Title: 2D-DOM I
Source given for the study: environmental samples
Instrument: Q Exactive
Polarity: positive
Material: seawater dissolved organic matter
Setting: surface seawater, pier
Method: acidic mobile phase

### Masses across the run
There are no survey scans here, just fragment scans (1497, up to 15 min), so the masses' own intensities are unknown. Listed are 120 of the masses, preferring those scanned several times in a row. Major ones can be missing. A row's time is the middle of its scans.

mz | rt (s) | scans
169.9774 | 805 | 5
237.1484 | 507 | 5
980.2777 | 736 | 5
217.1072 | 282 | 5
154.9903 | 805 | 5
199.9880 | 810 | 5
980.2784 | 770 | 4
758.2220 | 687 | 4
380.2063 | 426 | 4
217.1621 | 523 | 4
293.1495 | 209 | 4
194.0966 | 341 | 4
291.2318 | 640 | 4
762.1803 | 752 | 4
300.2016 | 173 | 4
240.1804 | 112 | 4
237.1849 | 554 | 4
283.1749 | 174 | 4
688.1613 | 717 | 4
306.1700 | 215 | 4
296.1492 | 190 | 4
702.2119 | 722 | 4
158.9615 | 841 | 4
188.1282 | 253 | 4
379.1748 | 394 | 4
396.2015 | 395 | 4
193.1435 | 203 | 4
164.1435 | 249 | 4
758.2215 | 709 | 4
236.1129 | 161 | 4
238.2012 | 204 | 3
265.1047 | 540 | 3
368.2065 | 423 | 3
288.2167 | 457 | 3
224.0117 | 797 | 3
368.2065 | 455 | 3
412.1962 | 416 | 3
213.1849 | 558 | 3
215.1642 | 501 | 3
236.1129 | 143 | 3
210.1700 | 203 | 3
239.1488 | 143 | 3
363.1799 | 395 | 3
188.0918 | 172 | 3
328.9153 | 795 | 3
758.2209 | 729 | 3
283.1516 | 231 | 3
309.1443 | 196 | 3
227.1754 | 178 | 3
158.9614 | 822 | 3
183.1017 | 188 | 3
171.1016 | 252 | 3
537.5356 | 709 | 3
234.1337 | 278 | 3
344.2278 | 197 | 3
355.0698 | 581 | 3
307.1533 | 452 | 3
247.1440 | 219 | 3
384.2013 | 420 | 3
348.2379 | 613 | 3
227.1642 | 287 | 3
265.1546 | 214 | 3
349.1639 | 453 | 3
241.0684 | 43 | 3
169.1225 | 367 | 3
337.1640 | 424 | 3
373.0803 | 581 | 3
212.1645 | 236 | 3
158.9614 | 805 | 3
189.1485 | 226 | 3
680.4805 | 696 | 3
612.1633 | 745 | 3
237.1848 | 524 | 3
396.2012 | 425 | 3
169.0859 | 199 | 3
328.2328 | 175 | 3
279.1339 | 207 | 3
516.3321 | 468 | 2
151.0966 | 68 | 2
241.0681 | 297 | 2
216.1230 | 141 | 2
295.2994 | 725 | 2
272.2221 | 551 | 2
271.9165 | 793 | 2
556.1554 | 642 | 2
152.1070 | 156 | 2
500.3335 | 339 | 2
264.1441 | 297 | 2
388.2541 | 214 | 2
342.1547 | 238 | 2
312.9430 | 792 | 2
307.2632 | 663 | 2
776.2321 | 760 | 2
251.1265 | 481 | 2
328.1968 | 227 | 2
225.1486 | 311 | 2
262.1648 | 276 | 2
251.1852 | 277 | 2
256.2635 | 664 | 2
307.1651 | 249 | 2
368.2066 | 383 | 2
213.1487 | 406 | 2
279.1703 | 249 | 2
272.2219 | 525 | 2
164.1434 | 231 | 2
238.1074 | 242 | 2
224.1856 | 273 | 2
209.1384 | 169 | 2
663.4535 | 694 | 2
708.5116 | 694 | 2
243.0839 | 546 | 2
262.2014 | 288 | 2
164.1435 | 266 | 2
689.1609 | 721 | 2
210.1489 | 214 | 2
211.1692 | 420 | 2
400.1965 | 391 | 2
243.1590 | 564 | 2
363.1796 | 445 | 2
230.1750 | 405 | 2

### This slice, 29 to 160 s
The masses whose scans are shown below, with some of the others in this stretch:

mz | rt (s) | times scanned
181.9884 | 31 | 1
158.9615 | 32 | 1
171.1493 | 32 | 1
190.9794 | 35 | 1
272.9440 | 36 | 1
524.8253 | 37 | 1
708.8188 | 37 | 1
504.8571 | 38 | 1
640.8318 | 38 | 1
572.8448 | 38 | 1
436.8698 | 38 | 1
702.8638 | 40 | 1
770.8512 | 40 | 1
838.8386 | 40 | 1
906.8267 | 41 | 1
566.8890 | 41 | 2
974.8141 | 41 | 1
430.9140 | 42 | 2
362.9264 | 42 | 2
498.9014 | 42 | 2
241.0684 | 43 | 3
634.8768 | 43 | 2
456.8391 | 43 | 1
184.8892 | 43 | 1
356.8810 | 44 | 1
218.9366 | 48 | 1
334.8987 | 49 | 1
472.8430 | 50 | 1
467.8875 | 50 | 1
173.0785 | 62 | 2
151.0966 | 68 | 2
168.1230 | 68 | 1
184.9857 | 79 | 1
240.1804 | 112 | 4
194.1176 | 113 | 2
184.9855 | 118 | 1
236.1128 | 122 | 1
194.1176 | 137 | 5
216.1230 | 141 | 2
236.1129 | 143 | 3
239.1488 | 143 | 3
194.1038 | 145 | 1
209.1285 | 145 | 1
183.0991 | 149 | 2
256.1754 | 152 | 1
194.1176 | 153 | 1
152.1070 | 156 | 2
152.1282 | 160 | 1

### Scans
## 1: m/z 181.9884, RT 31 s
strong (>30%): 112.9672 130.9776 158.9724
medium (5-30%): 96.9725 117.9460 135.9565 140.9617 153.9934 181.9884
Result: Reads as inorganic or metal-containing ion. (p = 0.80)

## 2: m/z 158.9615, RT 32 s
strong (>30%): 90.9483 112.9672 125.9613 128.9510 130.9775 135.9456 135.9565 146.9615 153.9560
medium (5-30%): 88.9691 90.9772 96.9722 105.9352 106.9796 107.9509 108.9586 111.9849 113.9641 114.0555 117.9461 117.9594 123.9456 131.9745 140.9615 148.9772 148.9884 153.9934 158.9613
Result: Reads as salt cluster ion. (p = 0.80)

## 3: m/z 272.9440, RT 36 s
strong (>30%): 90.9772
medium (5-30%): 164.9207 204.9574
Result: Reads as inorganic or metal-containing ion. (p = 0.80)

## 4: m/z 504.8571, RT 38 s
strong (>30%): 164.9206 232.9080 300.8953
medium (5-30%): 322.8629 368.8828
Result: Reads as inorganic or metal-containing ion. (p = 0.80)

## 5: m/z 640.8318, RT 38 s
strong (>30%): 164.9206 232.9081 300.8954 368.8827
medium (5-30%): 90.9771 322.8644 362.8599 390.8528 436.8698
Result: Reads as inorganic or metal-containing ion. (p = 0.80)

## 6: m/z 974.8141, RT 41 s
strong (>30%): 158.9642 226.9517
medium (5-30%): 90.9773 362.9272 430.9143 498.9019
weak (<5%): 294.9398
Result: Reads as salt cluster ion. (p = 0.88)

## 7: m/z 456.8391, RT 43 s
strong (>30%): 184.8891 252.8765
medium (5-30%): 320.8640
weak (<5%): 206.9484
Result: Reads as inorganic or metal-containing ion. (p = 0.80)

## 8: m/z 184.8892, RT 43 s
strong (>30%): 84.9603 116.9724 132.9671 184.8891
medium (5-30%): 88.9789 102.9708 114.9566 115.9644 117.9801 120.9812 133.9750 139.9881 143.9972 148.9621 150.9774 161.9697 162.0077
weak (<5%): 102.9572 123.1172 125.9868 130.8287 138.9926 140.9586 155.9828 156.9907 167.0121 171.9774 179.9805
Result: Reads as inorganic or metal-containing ion. (p = 0.80)

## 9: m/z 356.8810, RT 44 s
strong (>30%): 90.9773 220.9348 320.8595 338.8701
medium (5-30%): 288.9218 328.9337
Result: Reads as inorganic or metal-containing ion. (p = 0.80)

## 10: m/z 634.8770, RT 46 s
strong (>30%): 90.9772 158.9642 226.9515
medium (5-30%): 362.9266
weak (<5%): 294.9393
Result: Reads as salt cluster ion. (p = 0.80)

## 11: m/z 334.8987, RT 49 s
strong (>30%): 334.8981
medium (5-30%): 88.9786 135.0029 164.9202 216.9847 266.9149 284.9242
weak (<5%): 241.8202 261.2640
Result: Reads as inorganic or metal-containing ion. (p = 0.65)

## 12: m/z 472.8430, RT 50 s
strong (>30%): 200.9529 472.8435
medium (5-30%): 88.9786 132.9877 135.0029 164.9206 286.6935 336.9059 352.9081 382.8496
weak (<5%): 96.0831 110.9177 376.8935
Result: Reads as inorganic or metal-containing ion. (p = 0.65)

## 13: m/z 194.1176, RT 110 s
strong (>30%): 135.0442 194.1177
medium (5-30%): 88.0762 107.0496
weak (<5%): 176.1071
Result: Likely formula C11H15NO2 ([M+H]+, ion C11H16NO2+). (p = 0.85).
Structure candidates for C11H15NO2 [M+H]+, most likely first: 2-phenyl-2-(propylamino)acetic acid, CCCNC(C(=O)O)c1ccccc1, p=0.14; 2-phenyl-2-(trimethylazaniumyl)acetate, C[N+](C)(C)C(C(=O)[O-])c1ccccc1, p=0.07; not listed, p=0.79
Assigned peaks: 194.1177 C11H16NO2+ precursor; 176.1071 C11H14NO+ loss of H2O; 135.0442 C8H7O2+ loss of C3H9N; 107.0496 C7H7O+ loss of C4H9NO; 88.0762 C4H10NO+

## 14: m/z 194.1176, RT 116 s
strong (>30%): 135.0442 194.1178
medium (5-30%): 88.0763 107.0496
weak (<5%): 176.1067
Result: Likely formula C11H15NO2 ([M+H]+, ion C11H16NO2+). (p = 0.85).
Structure candidates for C11H15NO2 [M+H]+, most likely first: 2-phenyl-2-(propylamino)acetic acid, CCCNC(C(=O)O)c1ccccc1, p=0.14; 2-phenyl-2-(trimethylazaniumyl)acetate, C[N+](C)(C)C(C(=O)[O-])c1ccccc1, p=0.07; not listed, p=0.79
Assigned peaks: 194.1178 C11H16NO2+ precursor; 176.1067 C11H14NO+ loss of H2O; 135.0442 C8H7O2+ loss of C3H9N; 107.0496 C7H7O+ loss of C4H9NO; 88.0763 C4H10NO+

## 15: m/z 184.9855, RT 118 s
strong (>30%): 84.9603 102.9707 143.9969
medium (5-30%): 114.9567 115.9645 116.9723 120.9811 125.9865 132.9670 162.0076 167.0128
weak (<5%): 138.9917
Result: Reads as inorganic or metal-containing ion. (p = 0.80)

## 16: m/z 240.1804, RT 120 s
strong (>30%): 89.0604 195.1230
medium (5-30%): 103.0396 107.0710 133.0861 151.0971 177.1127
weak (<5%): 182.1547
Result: Likely formula C10H22O5 ([M+NH4]+, ion C10H26NO5+). (p = 0.94). Likely class: Organooxygen compounds.
Structure candidates for C10H22O5 [M+NH4]+, most likely first: 3,6,9,12-Tetraoxatetradecan-1-ol, CCOCCOCCOCCOCCO, p=0.43; not listed, p=0.57
Assigned peaks: 195.1230 C8H19O5+ loss of C2H7N; 177.1127 C8H17O4+; 151.0971 C6H15O4+ loss of C4H11NO; 107.0710 C4H11O3+; 103.0396 C4H7O3+; 89.0604 C4H9O2+

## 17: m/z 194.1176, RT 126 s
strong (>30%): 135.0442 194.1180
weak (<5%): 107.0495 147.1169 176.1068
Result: The ion is C11H16NO2+. (p = 1.00).
Assigned peaks: 194.1180 C11H16NO2+ precursor; 176.1068 C11H14NO+ loss of H2O; 135.0442 C8H7O2+ loss of C3H9N; 107.0495 C7H7O+ loss of C4H9NO

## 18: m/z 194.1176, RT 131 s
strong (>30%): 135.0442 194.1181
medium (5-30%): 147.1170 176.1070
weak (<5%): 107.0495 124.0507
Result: Likely formula C11H15NO2 ([M+H]+, ion C11H16NO2+). (p = 0.87).
Structure candidates for C11H15NO2 [M+H]+, most likely first: 2-phenyl-2-(propylamino)acetic acid, CCCNC(C(=O)O)c1ccccc1, p=0.14; 2-phenyl-2-(trimethylazaniumyl)acetate, C[N+](C)(C)C(C(=O)[O-])c1ccccc1, p=0.07; not listed, p=0.79
Assigned peaks: 194.1181 C11H16NO2+ precursor; 176.1070 C11H14NO+ loss of H2O; 135.0442 C8H7O2+ loss of C3H9N; 107.0495 C7H7O+ loss of C4H9NO

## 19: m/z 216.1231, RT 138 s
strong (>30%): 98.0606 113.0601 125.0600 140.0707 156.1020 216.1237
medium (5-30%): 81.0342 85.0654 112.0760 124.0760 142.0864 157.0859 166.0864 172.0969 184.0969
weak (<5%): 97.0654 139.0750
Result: The ion is C10H18NO4+. (p = 1.00).
Assigned peaks: 216.1237 C10H18NO4+ precursor; 184.0969 C9H14NO3+ loss of CH4O; 172.0969 C8H14NO3+ loss of C2H4O; 166.0864 C9H12NO2+; 157.0859 C8H13O3+ loss of C2H5NO; 156.1020 C8H14NO2+ loss of C2H4O2; 142.0864 C7H12NO2+ loss of C3H6O2; 140.0707 C7H10NO2+ loss of C3H8O2; 139.0750 C8H11O2+ loss of C2H7NO2; 125.0600 C7H9O2+ loss of C3H9NO2; 124.0760 C7H10NO+ loss of C3H8O3; 113.0601 C6H9O2+; 112.0760 C6H10NO+; 98.0606 C5H8NO+; 97.0654 C6H9O+; 85.0654 C5H9O+; 81.0342 C5H5O+

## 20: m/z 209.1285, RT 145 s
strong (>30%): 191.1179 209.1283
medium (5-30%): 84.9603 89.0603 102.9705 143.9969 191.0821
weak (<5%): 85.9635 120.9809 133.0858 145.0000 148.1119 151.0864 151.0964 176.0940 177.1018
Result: Best ion formula, uncertain: C11H17N2O2+. (p = 0.84).
Assigned peaks: 209.1283 C11H17N2O2+ precursor; 191.1179 C11H15N2O+ loss of H2O; 177.1018 C10H13N2O+ loss of CH4O; 151.0864 C8H11N2O+ loss of C3H6O; 148.1119 C10H14N+ loss of CH3NO2

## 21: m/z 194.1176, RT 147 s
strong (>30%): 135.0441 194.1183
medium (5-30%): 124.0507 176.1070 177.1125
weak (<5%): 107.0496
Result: The ion is C11H16NO2+. A better scan would help confirm this. (p = 0.98).
Structure candidates, most likely first: isoproterenol, CC(C)NCC(O)c1ccc(O)c(O)c1 as [M+H-H2O]+, p=0.13; 2-phenyl-2-(propan-2-ylamino)acetic acid, CC(C)NC(C(=O)O)c1ccccc1 as [M+H]+, p=0.05; (4-carboxyphenyl)methyl-trimethylazanium, C[N+](C)(C)Cc1ccc(C(=O)O)cc1 as [M]+, p=0.05; 2-phenyl-2-(propylamino)acetic acid, CCCNC(C(=O)O)c1ccccc1 as [M+H]+, p=0.04; not listed, p=0.73
Assigned peaks: 194.1183 C11H16NO2+ precursor; 176.1070 C11H14NO+ loss of H2O; 135.0441 C8H7O2+ loss of C3H9N; 107.0496 C7H7O+ loss of C4H9NO

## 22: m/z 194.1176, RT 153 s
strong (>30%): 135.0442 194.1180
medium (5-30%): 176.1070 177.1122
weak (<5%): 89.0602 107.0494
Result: Likely formula C11H15NO2 ([M+H]+, ion C11H16NO2+). (p = 0.85).
Structure candidates for C11H15NO2 [M+H]+, most likely first: 2-phenyl-2-(propylamino)acetic acid, CCCNC(C(=O)O)c1ccccc1, p=0.14; 2-phenyl-2-(trimethylazaniumyl)acetate, C[N+](C)(C)C(C(=O)[O-])c1ccccc1, p=0.07; not listed, p=0.79
Assigned peaks: 194.1180 C11H16NO2+ precursor; 176.1070 C11H14NO+ loss of H2O; 135.0442 C8H7O2+ loss of C3H9N; 107.0494 C7H7O+ loss of C4H9NO

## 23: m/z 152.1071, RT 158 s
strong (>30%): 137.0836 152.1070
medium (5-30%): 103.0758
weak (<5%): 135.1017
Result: Likely formula C9H13NO ([M+H]+, ion C9H14NO+). (p = 0.98).
Assigned peaks: 152.1070 C9H14NO+ precursor; 137.0836 C8H11NO+•

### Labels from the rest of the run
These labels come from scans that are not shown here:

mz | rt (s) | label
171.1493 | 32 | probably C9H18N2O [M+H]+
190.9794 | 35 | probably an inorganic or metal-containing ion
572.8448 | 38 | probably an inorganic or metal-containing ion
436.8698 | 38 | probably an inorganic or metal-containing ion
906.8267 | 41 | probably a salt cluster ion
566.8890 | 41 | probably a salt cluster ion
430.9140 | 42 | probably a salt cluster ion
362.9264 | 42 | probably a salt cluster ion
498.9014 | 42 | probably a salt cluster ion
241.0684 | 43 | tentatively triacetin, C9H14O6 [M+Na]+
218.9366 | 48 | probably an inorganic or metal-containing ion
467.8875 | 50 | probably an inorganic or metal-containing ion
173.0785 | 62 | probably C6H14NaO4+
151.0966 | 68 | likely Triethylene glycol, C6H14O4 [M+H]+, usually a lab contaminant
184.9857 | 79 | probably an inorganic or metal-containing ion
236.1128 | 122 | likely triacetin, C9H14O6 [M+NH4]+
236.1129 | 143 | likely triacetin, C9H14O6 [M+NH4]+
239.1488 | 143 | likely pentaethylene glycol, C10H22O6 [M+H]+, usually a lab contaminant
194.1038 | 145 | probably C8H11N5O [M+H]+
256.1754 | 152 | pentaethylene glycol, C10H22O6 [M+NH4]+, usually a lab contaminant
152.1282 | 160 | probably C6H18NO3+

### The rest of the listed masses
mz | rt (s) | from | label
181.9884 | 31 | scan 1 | probably an inorganic or metal-containing ion
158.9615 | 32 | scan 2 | probably a salt cluster ion
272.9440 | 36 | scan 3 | probably an inorganic or metal-containing ion
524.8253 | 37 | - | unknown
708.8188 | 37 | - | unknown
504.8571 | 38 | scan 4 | probably an inorganic or metal-containing ion
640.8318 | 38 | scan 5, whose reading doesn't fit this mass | unknown
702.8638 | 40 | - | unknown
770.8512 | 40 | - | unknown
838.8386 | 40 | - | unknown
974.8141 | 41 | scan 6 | probably a salt cluster ion
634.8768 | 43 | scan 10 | probably a salt cluster ion
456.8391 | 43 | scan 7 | probably an inorganic or metal-containing ion
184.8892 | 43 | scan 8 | probably an inorganic or metal-containing ion
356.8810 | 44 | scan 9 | probably an inorganic or metal-containing ion
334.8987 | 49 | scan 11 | probably an inorganic or metal-containing ion
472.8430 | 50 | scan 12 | probably an inorganic or metal-containing ion
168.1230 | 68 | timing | probably [M+NH4]+ of the molecule that gives 151.0966 (likely Triethylene glycol), usually a lab contaminant
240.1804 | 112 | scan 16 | probably C10H22O5 [M+NH4]+
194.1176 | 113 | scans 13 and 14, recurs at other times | probably C11H15NO2 [M+H]+ (perhaps background, or a peak's tail)
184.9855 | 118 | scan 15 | probably an inorganic or metal-containing ion
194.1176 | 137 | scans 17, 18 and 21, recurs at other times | probably C11H15NO2 [M+H]+ (perhaps background, or a peak's tail)
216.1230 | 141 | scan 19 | C10H18NO4+
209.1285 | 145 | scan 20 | tentatively C11H17N2O2+
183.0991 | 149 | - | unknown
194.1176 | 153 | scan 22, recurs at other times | probably C11H15NO2 [M+H]+ (perhaps background, or a peak's tail)
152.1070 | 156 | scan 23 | probably C9H13NO [M+H]+

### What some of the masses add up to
- At 68 s, 2 masses probably come from one molecule, likely Triethylene glycol (C6H14O4), usually a lab contaminant: 151.0966 [M+H]+ and 168.1230 [M+NH4]+.